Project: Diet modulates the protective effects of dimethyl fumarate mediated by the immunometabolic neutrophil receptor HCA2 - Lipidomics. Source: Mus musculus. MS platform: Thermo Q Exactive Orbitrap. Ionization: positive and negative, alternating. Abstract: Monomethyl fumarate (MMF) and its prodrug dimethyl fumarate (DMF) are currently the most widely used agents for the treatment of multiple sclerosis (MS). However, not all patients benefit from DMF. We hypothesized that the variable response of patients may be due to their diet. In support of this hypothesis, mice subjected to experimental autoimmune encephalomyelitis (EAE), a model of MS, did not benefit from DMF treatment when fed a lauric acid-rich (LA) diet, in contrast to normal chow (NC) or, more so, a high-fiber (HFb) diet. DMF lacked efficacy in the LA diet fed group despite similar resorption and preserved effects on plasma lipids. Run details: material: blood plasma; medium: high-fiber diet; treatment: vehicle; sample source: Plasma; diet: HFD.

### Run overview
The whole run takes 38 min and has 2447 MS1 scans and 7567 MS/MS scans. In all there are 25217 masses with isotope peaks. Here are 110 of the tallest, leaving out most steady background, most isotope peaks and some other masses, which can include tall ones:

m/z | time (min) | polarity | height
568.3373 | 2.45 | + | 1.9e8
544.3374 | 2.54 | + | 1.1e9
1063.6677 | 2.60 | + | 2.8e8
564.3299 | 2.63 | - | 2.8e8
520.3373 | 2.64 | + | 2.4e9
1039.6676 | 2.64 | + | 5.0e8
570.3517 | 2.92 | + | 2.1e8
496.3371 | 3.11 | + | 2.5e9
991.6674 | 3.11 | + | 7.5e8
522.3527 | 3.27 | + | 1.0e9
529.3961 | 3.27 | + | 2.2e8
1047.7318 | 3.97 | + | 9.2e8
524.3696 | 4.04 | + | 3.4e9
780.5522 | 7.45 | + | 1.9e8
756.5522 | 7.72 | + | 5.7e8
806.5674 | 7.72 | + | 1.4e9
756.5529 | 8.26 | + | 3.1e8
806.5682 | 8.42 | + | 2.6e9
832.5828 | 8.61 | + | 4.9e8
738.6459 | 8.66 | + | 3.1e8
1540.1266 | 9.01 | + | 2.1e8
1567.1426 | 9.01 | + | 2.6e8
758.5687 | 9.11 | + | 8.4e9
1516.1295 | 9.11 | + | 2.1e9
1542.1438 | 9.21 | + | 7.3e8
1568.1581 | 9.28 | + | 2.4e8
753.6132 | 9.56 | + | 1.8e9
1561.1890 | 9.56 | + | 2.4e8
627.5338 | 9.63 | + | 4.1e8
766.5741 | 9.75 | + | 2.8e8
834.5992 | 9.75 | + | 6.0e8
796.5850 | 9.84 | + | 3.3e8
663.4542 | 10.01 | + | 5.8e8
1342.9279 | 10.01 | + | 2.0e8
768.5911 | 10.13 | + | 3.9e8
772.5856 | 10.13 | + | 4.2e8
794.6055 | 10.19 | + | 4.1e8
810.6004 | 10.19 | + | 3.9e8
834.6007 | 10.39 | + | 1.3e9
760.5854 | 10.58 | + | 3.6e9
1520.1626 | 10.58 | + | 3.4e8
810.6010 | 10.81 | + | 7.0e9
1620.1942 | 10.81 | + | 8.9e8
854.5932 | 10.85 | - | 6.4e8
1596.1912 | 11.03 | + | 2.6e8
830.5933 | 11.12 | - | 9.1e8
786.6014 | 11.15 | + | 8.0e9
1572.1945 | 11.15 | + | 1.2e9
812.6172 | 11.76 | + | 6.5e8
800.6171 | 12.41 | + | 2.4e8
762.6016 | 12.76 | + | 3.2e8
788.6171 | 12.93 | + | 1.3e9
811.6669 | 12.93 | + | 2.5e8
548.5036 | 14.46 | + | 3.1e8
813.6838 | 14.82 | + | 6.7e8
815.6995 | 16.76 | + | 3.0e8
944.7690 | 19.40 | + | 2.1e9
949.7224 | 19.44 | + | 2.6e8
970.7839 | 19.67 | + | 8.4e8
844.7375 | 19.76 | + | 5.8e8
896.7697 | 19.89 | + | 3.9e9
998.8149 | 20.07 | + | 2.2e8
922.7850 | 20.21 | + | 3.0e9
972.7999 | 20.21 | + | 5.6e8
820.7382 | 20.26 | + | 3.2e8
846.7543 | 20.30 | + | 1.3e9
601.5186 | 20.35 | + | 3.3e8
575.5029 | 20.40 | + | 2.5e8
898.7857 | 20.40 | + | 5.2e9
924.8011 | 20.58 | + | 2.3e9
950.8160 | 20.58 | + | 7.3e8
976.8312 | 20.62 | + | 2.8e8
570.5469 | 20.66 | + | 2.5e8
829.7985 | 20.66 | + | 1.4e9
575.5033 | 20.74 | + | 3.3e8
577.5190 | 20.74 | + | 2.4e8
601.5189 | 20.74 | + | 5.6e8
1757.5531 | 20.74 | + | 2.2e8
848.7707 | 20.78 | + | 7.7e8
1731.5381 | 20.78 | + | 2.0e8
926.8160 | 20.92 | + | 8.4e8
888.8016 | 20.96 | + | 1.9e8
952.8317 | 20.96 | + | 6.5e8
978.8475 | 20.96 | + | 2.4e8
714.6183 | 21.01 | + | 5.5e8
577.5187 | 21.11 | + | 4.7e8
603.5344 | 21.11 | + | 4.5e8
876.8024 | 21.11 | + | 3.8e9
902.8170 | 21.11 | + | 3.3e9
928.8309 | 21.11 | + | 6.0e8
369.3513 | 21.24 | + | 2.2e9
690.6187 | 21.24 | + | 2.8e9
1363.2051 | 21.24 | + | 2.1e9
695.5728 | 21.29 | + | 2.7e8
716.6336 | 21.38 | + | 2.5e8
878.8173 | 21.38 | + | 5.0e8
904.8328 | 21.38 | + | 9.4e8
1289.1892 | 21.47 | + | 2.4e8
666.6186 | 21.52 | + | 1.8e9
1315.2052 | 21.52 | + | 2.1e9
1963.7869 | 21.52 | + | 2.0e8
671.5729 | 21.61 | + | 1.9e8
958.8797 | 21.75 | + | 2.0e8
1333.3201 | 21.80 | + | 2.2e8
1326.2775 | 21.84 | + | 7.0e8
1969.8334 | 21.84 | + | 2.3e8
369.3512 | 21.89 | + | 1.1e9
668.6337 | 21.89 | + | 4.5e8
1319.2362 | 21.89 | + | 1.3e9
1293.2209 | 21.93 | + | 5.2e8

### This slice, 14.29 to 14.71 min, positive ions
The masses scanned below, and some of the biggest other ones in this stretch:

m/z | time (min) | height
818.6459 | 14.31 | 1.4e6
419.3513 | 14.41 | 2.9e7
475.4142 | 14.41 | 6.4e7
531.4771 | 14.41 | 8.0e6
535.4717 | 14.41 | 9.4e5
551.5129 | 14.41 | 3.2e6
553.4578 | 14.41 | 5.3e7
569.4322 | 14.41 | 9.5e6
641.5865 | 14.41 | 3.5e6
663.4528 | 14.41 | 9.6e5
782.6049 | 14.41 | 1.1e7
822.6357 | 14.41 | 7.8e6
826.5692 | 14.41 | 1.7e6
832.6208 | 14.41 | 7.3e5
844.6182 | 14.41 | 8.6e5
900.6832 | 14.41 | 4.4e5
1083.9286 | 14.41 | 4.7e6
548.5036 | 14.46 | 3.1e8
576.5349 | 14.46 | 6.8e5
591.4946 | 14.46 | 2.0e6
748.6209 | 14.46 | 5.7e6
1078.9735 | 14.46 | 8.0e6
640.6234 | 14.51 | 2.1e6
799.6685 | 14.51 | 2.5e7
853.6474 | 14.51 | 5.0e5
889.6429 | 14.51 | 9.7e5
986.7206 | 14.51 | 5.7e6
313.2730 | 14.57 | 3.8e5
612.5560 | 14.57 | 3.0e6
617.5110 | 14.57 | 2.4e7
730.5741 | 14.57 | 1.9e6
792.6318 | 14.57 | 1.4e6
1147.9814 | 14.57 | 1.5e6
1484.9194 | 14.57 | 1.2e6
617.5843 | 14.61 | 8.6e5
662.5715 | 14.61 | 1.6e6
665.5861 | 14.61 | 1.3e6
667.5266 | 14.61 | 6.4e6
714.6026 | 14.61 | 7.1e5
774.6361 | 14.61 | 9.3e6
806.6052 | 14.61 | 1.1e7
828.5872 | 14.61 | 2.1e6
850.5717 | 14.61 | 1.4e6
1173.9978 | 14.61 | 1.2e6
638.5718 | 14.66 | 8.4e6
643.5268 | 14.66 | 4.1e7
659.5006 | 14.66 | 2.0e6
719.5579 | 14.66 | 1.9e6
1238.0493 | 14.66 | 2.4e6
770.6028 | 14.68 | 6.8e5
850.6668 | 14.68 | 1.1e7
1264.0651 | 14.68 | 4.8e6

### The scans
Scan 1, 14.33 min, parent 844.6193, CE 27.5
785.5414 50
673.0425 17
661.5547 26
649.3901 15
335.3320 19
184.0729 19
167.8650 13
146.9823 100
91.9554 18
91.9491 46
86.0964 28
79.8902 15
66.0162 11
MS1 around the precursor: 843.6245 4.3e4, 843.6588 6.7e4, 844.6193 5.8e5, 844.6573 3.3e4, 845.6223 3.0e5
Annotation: Probably PC O-40:5, C48H88NO7P, as [M+Na]+. (p = 0.88).
Annotated peaks:
- 146.9823 C2H5NaO4P+
- 86.0964 C5H12N+

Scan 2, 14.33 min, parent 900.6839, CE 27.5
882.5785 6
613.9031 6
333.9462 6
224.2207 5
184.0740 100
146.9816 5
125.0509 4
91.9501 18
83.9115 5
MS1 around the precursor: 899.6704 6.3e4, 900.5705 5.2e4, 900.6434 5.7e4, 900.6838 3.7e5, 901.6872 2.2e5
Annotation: Probably PC O-46:8, C54H94NO7P, as [M+H]+. (p = 0.70).
Annotated peaks:
- 184.0740 C5H15NO4P+

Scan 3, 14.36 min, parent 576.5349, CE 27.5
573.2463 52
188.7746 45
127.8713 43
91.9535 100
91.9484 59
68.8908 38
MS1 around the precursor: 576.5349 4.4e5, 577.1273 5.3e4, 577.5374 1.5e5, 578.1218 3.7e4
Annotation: Likely inorganic or metal-containing ion. (p = 0.65)

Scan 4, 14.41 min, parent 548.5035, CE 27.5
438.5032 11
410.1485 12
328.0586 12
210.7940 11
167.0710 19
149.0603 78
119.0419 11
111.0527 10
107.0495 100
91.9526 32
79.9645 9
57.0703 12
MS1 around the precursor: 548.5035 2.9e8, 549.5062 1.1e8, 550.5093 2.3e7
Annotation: C35H66NO3+; most likely C35H62O3 as [M+NH4]+. No structure assigned. (p = 0.96). Class: Fatty Acyls.
Annotated peaks:
- 167.0710 C9H11O3+
- 149.0603 C9H9O2+
- 107.0495 C7H7O+
- 57.0703 C4H9+
Possible structures for C35H62O3 [M+NH4]+ (probability):
- hexacosyl 3-(4-hydroxyphenyl)propanoate, CCCCCCCCCCCCCCCCCCCCCCCCCCOC(=O)CCc1ccc(O)cc1 (26%)
- Irganox 1076, CCCCCCCCCCCCCCCCCCOC(=O)CCc1cc(C(C)(C)C)c(O)c(C(C)(C)C)c1 (19%)
- none of these (55%)

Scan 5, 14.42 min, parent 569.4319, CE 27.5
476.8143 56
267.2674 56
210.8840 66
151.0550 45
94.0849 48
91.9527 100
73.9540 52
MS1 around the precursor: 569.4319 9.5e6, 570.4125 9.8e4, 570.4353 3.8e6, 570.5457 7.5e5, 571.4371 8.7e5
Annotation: Elutes with scan 4, and together they fit one molecule, C35H62O3, as [M+NH4]+ there and [M+K]+ here. That would make the ion C35H62KO3+.

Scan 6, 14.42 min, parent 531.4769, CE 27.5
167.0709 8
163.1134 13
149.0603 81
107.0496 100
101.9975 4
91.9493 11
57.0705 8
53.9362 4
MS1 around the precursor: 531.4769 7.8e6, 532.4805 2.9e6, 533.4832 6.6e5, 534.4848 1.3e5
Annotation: Comes out with scan 4, and the two masses fit one molecule, C35H62O3, as [M+NH4]+ there and [M+H]+ here. [M+H]+ of C35H62O3; probably Irganox 1076, CCCCCCCCCCCCCCCCCCOC(=O)CCc1cc(C(C)(C)C)c(O)c(C(C)(C)C)c1 or a near isomer. (p = 0.76). Class: Fatty Acyls.
Annotated peaks:
- 167.0709 C9H11O3+
- 163.1134 C11H15O+
- 149.0603 C9H9O2+
- 107.0496 C7H7O+
- 57.0705 C4H9+

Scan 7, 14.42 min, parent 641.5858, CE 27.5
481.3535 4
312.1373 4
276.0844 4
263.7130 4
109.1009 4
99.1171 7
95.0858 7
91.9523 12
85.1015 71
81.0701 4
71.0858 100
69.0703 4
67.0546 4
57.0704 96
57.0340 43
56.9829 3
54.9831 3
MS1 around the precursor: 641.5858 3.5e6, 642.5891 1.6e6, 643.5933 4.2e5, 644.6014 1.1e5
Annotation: Ranked ion formulas (unconfirmed): C43H77O3+ 0.87. If right, neutral C43H76O3, [M+H]+. Assuming C43H77O3+: fragment formulas: 99.1171 C7H15+, 95.0858 C7H11+, 85.1015 C6H13+, 81.0701 C6H9+, 71.0858 C5H11+, 69.0703 C5H9+, 67.0546 C5H7+, 57.0704 C4H9+, 57.0340 C3H5O+. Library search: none.

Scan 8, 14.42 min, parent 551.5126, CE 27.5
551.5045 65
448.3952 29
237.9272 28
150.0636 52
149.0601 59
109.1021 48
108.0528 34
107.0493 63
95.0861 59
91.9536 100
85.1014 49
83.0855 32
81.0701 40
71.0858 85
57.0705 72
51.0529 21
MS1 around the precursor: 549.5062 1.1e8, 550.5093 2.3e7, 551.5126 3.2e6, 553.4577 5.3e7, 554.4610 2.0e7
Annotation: Low-mass fragments fit 109.1021 C8H13+, 95.0861 C7H11+, 85.1014 C6H13+, 83.0855 C6H11+, 81.0701 C6H9+, 71.0858 C5H11+, 57.0705 C4H9+. Formula: undetermined. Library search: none.

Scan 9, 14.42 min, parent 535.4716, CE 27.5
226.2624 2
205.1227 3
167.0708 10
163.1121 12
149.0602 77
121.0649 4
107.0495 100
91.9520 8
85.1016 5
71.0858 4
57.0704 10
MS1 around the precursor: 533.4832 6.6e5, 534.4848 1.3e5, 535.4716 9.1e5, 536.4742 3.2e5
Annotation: Ranked ion formulas (unconfirmed): C34H63O4+ 0.88. Assuming C34H63O4+: fragment formulas: 167.0708 C9H11O3+, 163.1121 C11H15O+, 149.0602 C9H9O2+, 121.0649 C8H9O+, 107.0495 C7H7O+, 85.1016 C6H13+, 71.0858 C5H11+, 57.0704 C4H9+. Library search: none.

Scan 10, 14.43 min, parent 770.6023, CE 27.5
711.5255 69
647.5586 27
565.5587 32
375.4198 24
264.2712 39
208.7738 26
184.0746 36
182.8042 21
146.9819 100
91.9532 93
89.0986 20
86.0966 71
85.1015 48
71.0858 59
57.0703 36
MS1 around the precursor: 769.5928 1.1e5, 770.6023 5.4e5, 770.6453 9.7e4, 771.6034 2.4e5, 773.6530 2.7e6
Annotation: A weak lead: PC O-34:0, C42H86NO7P, [M+Na]+. (p = 0.57).
Annotated peaks:
- 565.5587 C37H73O3+
- 264.2712 C18H34N+
- 146.9819 C2H5NaO4P+
- 86.0966 C5H12N+
- 85.1015 C6H13+
- 71.0858 C5H11+
- 57.0703 C4H9+

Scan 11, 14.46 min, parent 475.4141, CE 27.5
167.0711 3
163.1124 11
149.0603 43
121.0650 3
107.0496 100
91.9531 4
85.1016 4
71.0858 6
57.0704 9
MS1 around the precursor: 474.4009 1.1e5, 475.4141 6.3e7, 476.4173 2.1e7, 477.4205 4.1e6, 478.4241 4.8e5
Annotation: [M+H]+ of C31H54O3; probably octadecyl 3-(3-tert-butyl-4-hydroxyphenyl)propanoate, CCCCCCCCCCCCCCCCCCOC(=O)CCc1ccc(O)c(C(C)(C)C)c1 or a near isomer. (p = 0.71). Class: Fatty Acyls.
Annotated peaks:
- 163.1124 C11H15O+
- 149.0603 C9H9O2+
- 107.0496 C7H7O+
- 85.1016 C6H13+
- 71.0858 C5H11+
- 57.0704 C4H9+

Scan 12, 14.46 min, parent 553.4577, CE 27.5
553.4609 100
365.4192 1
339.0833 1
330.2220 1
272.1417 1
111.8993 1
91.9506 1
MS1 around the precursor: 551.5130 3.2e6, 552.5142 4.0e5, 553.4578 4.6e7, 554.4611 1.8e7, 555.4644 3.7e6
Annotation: Appears at about the same time as scan 6, and the two masses fit one molecule, C35H62O3, as [M+H]+ there and [M+Na]+ here. That would make the ion C35H62NaO3+.

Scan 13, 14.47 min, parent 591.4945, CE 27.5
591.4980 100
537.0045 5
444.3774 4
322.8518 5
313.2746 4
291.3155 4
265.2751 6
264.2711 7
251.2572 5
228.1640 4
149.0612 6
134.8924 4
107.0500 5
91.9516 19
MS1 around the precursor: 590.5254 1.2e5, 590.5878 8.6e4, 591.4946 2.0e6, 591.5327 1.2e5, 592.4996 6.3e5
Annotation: Composition C35H68NaO5+; not identified further. A better scan would help confirm this.

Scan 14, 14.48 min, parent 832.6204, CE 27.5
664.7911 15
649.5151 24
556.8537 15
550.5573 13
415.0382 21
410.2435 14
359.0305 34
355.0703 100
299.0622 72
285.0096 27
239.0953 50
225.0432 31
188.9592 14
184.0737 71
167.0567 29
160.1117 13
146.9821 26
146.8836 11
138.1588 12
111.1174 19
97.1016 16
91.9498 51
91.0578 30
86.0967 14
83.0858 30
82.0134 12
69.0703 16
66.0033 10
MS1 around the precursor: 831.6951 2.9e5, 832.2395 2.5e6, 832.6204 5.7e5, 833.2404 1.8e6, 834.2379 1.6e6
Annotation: Likely siloxane background ion. (p = 0.95) The spectrum may be mixed.

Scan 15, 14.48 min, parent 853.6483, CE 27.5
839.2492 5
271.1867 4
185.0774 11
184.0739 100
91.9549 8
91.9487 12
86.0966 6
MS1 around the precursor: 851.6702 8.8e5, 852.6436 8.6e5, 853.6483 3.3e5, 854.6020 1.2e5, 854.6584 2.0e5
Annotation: Best ion formula, uncertain: C48H90N2O8P+. This ion alone may not settle the call. (p = 0.76).
Annotated peaks:
- 184.0739 C5H15NO4P+
- 86.0966 C5H12N+

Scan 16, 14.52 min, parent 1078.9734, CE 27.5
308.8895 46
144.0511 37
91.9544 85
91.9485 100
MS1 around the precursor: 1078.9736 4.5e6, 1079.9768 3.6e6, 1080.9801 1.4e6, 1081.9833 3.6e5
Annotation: Composition C70H128NO6+; not identified further. This ion alone may not settle the call. Some main peaks are unassigned, so the spectrum may be mixed.

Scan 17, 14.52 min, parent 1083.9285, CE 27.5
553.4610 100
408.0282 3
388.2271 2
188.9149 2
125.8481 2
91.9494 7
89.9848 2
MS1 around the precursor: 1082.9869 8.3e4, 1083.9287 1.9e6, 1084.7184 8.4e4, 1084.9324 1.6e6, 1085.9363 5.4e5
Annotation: Comes out with scan 6, and together they fit one molecule, C35H62O3, as [M+H]+ there and [2M+Na]+ here. The ion is then C70H124NaO6+.

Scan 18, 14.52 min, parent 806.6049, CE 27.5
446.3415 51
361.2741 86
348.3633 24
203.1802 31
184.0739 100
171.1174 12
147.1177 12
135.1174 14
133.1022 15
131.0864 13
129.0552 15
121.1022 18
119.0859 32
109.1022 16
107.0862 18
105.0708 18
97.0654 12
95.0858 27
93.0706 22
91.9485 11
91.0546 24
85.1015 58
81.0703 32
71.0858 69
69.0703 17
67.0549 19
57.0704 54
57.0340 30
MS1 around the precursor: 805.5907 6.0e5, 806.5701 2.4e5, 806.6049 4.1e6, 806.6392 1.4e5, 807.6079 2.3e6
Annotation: Best ion formula, uncertain: C47H85NO7P+. (p = 0.52).
Annotated peaks:
- 446.3415 C24H49NO4P+
- 361.2741 C23H37O3+
- 348.3633 C24H46N+
- 203.1802 C15H23+
- 184.0739 C5H15NO4P+
- 171.1174 C13H15+
- 147.1177 C11H15+
- 135.1174 C10H15+
- 133.1022 C10H13+
- 131.0864 C10H11+
- 129.0552 C6H9O3+
- 121.1022 C9H13+
- 119.0859 C9H11+
- 109.1022 C8H13+
- 107.0862 C8H11+
- 105.0708 C8H9+
- 97.0654 C6H9O+
- 95.0858 C7H11+
- 93.0706 C7H9+
- 91.0546 C7H7+
- 85.1015 C6H13+
- 81.0703 C6H9+
- 71.0858 C5H11+
- 69.0703 C5H9+
- 67.0549 C5H7+
- 57.0704 C4H9+
- 57.0340 C3H5O+

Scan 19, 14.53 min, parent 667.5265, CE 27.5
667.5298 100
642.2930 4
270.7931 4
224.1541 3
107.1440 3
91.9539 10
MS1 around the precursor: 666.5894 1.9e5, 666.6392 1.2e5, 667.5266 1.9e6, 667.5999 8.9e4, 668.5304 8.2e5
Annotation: Likely inorganic or metal-containing ion. A better scan would help confirm this. (p = 0.78)

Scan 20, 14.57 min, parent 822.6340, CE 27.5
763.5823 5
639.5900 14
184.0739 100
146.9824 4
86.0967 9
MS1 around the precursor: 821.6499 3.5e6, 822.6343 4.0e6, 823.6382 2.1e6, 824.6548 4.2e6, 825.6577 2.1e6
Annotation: This mass peaks at the same time as that of scan 1, and the two masses fit one molecule, C48H88NO7P, as [M+Na]+ there and [M+H]+ here. Probably PC O-40:5, C48H88NO7P, as [M+H]+. (p = 0.75).
Annotated peaks:
- 184.0739 C5H15NO4P+
- 86.0967 C5H12N+

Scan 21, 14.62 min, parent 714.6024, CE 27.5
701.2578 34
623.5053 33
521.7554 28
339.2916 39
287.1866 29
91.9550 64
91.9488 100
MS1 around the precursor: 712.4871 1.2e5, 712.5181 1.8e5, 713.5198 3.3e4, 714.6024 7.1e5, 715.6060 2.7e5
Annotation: Best ion formula, uncertain: C45H80NO5+. Some main peaks are unassigned, so the spectrum may be mixed.

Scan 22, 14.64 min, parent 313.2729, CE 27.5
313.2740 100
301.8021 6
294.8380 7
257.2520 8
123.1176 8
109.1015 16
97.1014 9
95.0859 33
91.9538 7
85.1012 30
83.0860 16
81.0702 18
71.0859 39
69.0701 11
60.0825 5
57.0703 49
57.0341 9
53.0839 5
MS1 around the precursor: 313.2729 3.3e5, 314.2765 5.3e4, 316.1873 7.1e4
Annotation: A weak lead: MG 16:0, C19H38O4, [M+H-H2O]+. (p = 0.55).
Annotated peaks:
- 313.2740 C19H37O3+ (precursor)
- 123.1176 C9H15+
- 109.1015 C8H13+
- 97.1014 C7H13+
- 95.0859 C7H11+
- 85.1012 C6H13+
- 83.0860 C6H11+
- 81.0702 C6H9+
- 71.0859 C5H11+
- 69.0701 C5H9+
- 57.0703 C4H9+
- 57.0341 C3H5O+

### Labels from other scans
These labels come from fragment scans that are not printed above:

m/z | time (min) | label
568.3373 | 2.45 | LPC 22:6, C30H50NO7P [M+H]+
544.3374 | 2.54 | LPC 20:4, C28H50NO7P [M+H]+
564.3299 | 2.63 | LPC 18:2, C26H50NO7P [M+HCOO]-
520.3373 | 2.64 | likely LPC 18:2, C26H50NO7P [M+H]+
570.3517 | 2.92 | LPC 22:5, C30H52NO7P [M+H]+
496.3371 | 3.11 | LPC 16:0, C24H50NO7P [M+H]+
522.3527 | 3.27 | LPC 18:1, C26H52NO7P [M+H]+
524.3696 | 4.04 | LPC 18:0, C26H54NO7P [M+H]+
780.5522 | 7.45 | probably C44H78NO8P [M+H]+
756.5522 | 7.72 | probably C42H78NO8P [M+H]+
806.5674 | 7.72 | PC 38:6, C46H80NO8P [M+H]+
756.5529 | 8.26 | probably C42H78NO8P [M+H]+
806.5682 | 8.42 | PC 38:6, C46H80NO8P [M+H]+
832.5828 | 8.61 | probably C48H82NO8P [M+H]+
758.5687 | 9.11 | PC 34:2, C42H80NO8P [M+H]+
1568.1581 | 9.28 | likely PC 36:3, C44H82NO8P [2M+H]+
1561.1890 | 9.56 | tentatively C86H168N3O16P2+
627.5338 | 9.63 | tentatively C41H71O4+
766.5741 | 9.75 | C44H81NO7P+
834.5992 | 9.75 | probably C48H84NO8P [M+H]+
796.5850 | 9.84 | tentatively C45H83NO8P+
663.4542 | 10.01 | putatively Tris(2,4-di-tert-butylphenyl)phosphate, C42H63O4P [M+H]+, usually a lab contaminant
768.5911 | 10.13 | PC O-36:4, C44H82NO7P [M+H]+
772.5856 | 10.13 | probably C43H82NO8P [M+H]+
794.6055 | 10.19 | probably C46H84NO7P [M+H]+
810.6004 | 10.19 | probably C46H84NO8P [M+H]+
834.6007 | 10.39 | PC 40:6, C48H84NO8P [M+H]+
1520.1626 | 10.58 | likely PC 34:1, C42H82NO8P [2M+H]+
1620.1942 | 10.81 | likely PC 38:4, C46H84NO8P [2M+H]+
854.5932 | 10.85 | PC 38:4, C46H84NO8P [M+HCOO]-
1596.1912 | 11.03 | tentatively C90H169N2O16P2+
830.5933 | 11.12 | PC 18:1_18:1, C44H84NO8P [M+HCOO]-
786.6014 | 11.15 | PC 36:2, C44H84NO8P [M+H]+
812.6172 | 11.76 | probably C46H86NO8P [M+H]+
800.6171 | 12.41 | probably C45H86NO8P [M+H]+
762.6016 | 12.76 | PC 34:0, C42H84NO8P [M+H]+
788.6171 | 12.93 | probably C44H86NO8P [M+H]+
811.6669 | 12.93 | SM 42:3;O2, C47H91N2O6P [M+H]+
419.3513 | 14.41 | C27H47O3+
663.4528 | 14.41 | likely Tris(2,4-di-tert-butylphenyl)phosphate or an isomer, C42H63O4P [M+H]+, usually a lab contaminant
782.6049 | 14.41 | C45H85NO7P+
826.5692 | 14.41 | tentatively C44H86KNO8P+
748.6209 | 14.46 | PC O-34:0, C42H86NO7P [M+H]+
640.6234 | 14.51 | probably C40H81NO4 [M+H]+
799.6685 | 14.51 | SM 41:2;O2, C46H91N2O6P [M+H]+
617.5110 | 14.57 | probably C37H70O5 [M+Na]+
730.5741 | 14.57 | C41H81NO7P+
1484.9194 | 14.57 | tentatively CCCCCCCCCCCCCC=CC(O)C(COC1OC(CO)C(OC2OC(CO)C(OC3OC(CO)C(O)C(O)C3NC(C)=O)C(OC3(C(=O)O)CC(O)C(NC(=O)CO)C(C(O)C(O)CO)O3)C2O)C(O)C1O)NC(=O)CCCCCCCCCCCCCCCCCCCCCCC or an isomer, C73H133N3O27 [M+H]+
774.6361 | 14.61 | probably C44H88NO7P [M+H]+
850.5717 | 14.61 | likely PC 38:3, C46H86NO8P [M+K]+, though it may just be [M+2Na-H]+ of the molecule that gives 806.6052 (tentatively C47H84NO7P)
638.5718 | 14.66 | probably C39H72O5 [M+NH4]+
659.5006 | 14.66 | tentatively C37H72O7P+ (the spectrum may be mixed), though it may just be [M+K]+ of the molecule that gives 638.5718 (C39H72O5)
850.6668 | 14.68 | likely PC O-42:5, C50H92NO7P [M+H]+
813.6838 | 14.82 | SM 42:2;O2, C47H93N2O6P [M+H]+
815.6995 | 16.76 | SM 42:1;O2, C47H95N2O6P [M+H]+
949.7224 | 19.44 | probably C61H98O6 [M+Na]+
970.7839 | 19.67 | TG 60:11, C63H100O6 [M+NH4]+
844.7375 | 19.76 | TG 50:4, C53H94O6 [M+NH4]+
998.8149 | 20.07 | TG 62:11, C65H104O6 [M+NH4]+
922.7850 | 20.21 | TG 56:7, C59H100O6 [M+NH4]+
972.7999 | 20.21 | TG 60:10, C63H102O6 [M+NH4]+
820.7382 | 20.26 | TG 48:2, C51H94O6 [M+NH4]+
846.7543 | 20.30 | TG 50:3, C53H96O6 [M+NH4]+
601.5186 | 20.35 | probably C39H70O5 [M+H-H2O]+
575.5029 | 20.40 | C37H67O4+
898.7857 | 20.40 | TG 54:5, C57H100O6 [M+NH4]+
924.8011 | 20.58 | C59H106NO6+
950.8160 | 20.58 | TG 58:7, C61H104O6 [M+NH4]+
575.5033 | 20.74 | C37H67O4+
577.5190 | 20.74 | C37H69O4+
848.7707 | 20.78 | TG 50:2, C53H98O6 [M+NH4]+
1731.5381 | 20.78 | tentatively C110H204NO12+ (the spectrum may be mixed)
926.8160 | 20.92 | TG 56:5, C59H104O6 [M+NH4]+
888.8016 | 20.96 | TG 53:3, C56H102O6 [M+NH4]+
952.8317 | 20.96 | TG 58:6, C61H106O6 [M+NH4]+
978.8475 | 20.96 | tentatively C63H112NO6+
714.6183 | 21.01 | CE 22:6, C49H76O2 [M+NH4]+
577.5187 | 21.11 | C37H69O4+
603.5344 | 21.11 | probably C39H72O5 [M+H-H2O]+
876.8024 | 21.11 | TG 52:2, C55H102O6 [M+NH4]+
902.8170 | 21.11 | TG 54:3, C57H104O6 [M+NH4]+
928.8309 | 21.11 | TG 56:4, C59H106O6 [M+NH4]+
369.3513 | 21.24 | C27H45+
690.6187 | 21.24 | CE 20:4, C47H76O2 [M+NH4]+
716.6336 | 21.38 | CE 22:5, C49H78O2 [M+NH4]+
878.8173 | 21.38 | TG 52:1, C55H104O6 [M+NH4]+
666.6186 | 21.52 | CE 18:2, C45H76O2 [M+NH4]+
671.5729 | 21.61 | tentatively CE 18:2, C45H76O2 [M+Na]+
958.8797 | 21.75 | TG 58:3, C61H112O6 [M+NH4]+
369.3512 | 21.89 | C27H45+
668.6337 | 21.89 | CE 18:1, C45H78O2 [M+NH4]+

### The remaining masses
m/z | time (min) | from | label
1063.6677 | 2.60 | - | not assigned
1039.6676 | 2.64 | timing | probably [2M+H]+ of the molecule that gives 520.3373 (likely LPC 18:2)
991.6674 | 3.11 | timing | probably [2M+H]+ of the molecule that gives 496.3371 (LPC 16:0)
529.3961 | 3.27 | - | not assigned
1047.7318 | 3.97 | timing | probably [2M+H]+ of the molecule that gives 524.3696 (LPC 18:0)
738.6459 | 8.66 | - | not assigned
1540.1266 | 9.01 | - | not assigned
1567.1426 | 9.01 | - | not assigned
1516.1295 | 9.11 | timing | probably [2M+H]+ of the molecule that gives 758.5687 (PC 34:2)
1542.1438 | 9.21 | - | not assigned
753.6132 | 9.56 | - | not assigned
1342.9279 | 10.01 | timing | probably [2M+NH4]+ of the molecule that gives 663.4542 (putatively Tris(2,4-di-tert-butylphenyl)phosphate), usually a lab contaminant
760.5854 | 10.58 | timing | probably [M+H]+ of the molecule that gives 1520.1626 (likely PC 34:1)
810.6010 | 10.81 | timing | probably [M+H]+ of the molecule that gives 1620.1942 (likely PC 38:4)
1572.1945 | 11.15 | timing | probably [2M+H]+ of the molecule that gives 786.6014 (PC 36:2)
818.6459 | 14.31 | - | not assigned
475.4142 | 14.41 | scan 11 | likely octadecyl 3-(3-tert-butyl-4-hydroxyphenyl)propanoate or an isomer, C31H54O3 [M+H]+, usually a lab contaminant
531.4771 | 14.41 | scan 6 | likely Irganox 1076 or an isomer, C35H62O3 [M+H]+, usually a lab contaminant
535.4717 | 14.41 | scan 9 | not assigned
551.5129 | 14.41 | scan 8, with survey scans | probably an isotope peak of 548.5036
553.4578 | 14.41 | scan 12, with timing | probably [M+Na]+ of the molecule that gives 531.4771 (likely Irganox 1076 or an isomer), usually a lab contaminant
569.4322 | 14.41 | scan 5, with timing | probably [M+K]+ of the molecule that gives 531.4771 (likely Irganox 1076 or an isomer), usually a lab contaminant
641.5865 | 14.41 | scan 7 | not assigned
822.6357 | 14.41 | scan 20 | likely PC O-40:5, C48H88NO7P [M+H]+
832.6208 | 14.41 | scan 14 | probably a siloxane background ion
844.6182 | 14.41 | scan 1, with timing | probably [M+Na]+ of the molecule that gives 822.6357 (likely PC O-40:5)
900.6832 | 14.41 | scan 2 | likely PC O-46:8, C54H94NO7P [M+H]+
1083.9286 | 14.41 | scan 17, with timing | probably [2M+Na]+ of the molecule that gives 531.4771 (likely Irganox 1076 or an isomer), usually a lab contaminant
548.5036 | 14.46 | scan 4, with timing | probably [M+NH4]+ of the molecule that gives 531.4771 (likely Irganox 1076 or an isomer), usually a lab contaminant
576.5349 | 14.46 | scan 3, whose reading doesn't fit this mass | not assigned
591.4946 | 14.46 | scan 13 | probably C35H68NaO5+
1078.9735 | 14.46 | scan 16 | probably C70H128NO6+ (the spectrum may be mixed)
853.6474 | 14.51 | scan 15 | tentatively C48H90N2O8P+
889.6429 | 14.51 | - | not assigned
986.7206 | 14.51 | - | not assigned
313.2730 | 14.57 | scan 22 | tentatively MG 16:0, C19H38O4 [M+H-H2O]+
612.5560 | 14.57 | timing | probably [M+NH4]+ of the molecule that gives 617.5110 (C37H70O5)
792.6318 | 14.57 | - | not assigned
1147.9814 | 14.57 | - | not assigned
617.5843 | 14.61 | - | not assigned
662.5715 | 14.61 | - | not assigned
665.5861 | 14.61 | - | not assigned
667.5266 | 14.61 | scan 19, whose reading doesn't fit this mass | not assigned
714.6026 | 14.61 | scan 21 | tentatively C45H80NO5+ (the spectrum may be mixed)
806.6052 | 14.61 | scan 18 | tentatively C47H85NO7P+, which with 828.5872 fits [M+H]+ of C47H84NO7P
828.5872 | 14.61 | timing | probably [M+Na]+ of the molecule that gives 806.6052 (tentatively C47H84NO7P)
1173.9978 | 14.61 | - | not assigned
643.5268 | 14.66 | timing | probably [M+Na]+ of the molecule that gives 638.5718 (C39H72O5)
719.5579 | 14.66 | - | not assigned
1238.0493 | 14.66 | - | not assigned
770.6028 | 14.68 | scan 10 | tentatively PC O-34:0, C42H86NO7P [M+Na]+
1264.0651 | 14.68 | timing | probably [2M+Na]+ of the molecule that gives 638.5718 (C39H72O5)
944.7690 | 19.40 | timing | probably [M+NH4]+ of the molecule that gives 949.7224 (C61H98O6)
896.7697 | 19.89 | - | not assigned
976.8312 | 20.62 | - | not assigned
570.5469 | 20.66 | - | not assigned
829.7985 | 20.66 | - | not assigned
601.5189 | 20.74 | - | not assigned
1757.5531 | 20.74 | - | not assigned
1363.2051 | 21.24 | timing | probably [2M+NH4]+ of the molecule that gives 690.6187 (CE 20:4)
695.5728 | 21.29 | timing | probably [M+Na]+ of the molecule that gives 690.6187 (CE 20:4)
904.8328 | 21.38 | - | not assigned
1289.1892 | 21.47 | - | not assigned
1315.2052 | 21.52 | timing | probably [2M+NH4]+ of the molecule that gives 666.6186 (CE 18:2)
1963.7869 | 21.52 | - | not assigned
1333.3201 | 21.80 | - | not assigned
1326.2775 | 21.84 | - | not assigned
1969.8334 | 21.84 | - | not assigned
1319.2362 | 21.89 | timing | probably [2M+NH4]+ of the molecule that gives 668.6337 (CE 18:1)
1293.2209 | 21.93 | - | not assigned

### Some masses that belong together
- At 2.64 min, 2 masses probably come from one molecule, likely LPC 18:2 (C26H50NO7P): 520.3373 [M+H]+ and 1039.6676 [2M+H]+.
- At 3.11 min, 2 masses probably come from one molecule, LPC 16:0 (C24H50NO7P): 496.3371 [M+H]+ and 991.6674 [2M+H]+.
- At 4.04 min, 2 masses probably come from one molecule, LPC 18:0 (C26H54NO7P): 524.3696 [M+H]+ and 1047.7318 [2M+H]+.
- At 9.11 min, 2 masses probably come from one molecule, PC 34:2 (C42H80NO8P): 758.5687 [M+H]+ and 1516.1295 [2M+H]+.
- At 10.01 min, 2 masses probably come from one molecule, putatively Tris(2,4-di-tert-butylphenyl)phosphate (C42H63O4P), usually a lab contaminant: 663.4542 [M+H]+ and 1342.9279 [2M+NH4]+.
- At 10.58 min, 2 masses probably come from one molecule, likely PC 34:1 (C42H82NO8P): 1520.1626 [2M+H]+ and 760.5854 [M+H]+.
- At 10.81 min, 2 masses probably come from one molecule, likely PC 38:4 (C46H84NO8P): 1620.1942 [2M+H]+ and 810.6010 [M+H]+.
- At 11.15 min, 2 masses probably come from one molecule, PC 36:2 (C44H84NO8P): 786.6014 [M+H]+ and 1572.1945 [2M+H]+.
- At 14.41 min, 5 masses probably come from one molecule, likely Irganox 1076 or an isomer (C35H62O3), usually a lab contaminant: 531.4771 [M+H]+, 553.4578 [M+Na]+, 548.5036 [M+NH4]+, 569.4322 [M+K]+ and 1083.9286 [2M+Na]+.
- At 14.41 min, 2 masses probably come from one molecule, likely PC O-40:5 (C48H88NO7P): 822.6357 [M+H]+ and 844.6182 [M+Na]+.
- At 14.57 min, 2 masses probably come from one molecule, C37H70O5: 617.5110 [M+Na]+ and 612.5560 [M+NH4]+.
- At 14.61 min, 2 masses probably come from one molecule, C47H84NO7P: 806.6052 [M+H]+ and 828.5872 [M+Na]+.
- At 14.66 min, 3 masses probably come from one molecule, C39H72O5: 638.5718 [M+NH4]+, 643.5268 [M+Na]+ and 1264.0651 [2M+Na]+.
- At 19.44 min, 2 masses probably come from one molecule, C61H98O6: 949.7224 [M+Na]+ and 944.7690 [M+NH4]+.
- At 21.24 min, 3 masses probably come from one molecule, CE 20:4 (C47H76O2): 690.6187 [M+NH4]+, 695.5728 [M+Na]+ and 1363.2051 [2M+NH4]+.
- At 21.52 min, 2 masses probably come from one molecule, CE 18:2 (C45H76O2): 666.6186 [M+NH4]+ and 1315.2052 [2M+NH4]+.
- At 21.89 min, 2 masses probably come from one molecule, CE 18:1 (C45H78O2): 668.6337 [M+NH4]+ and 1319.2362 [2M+NH4]+.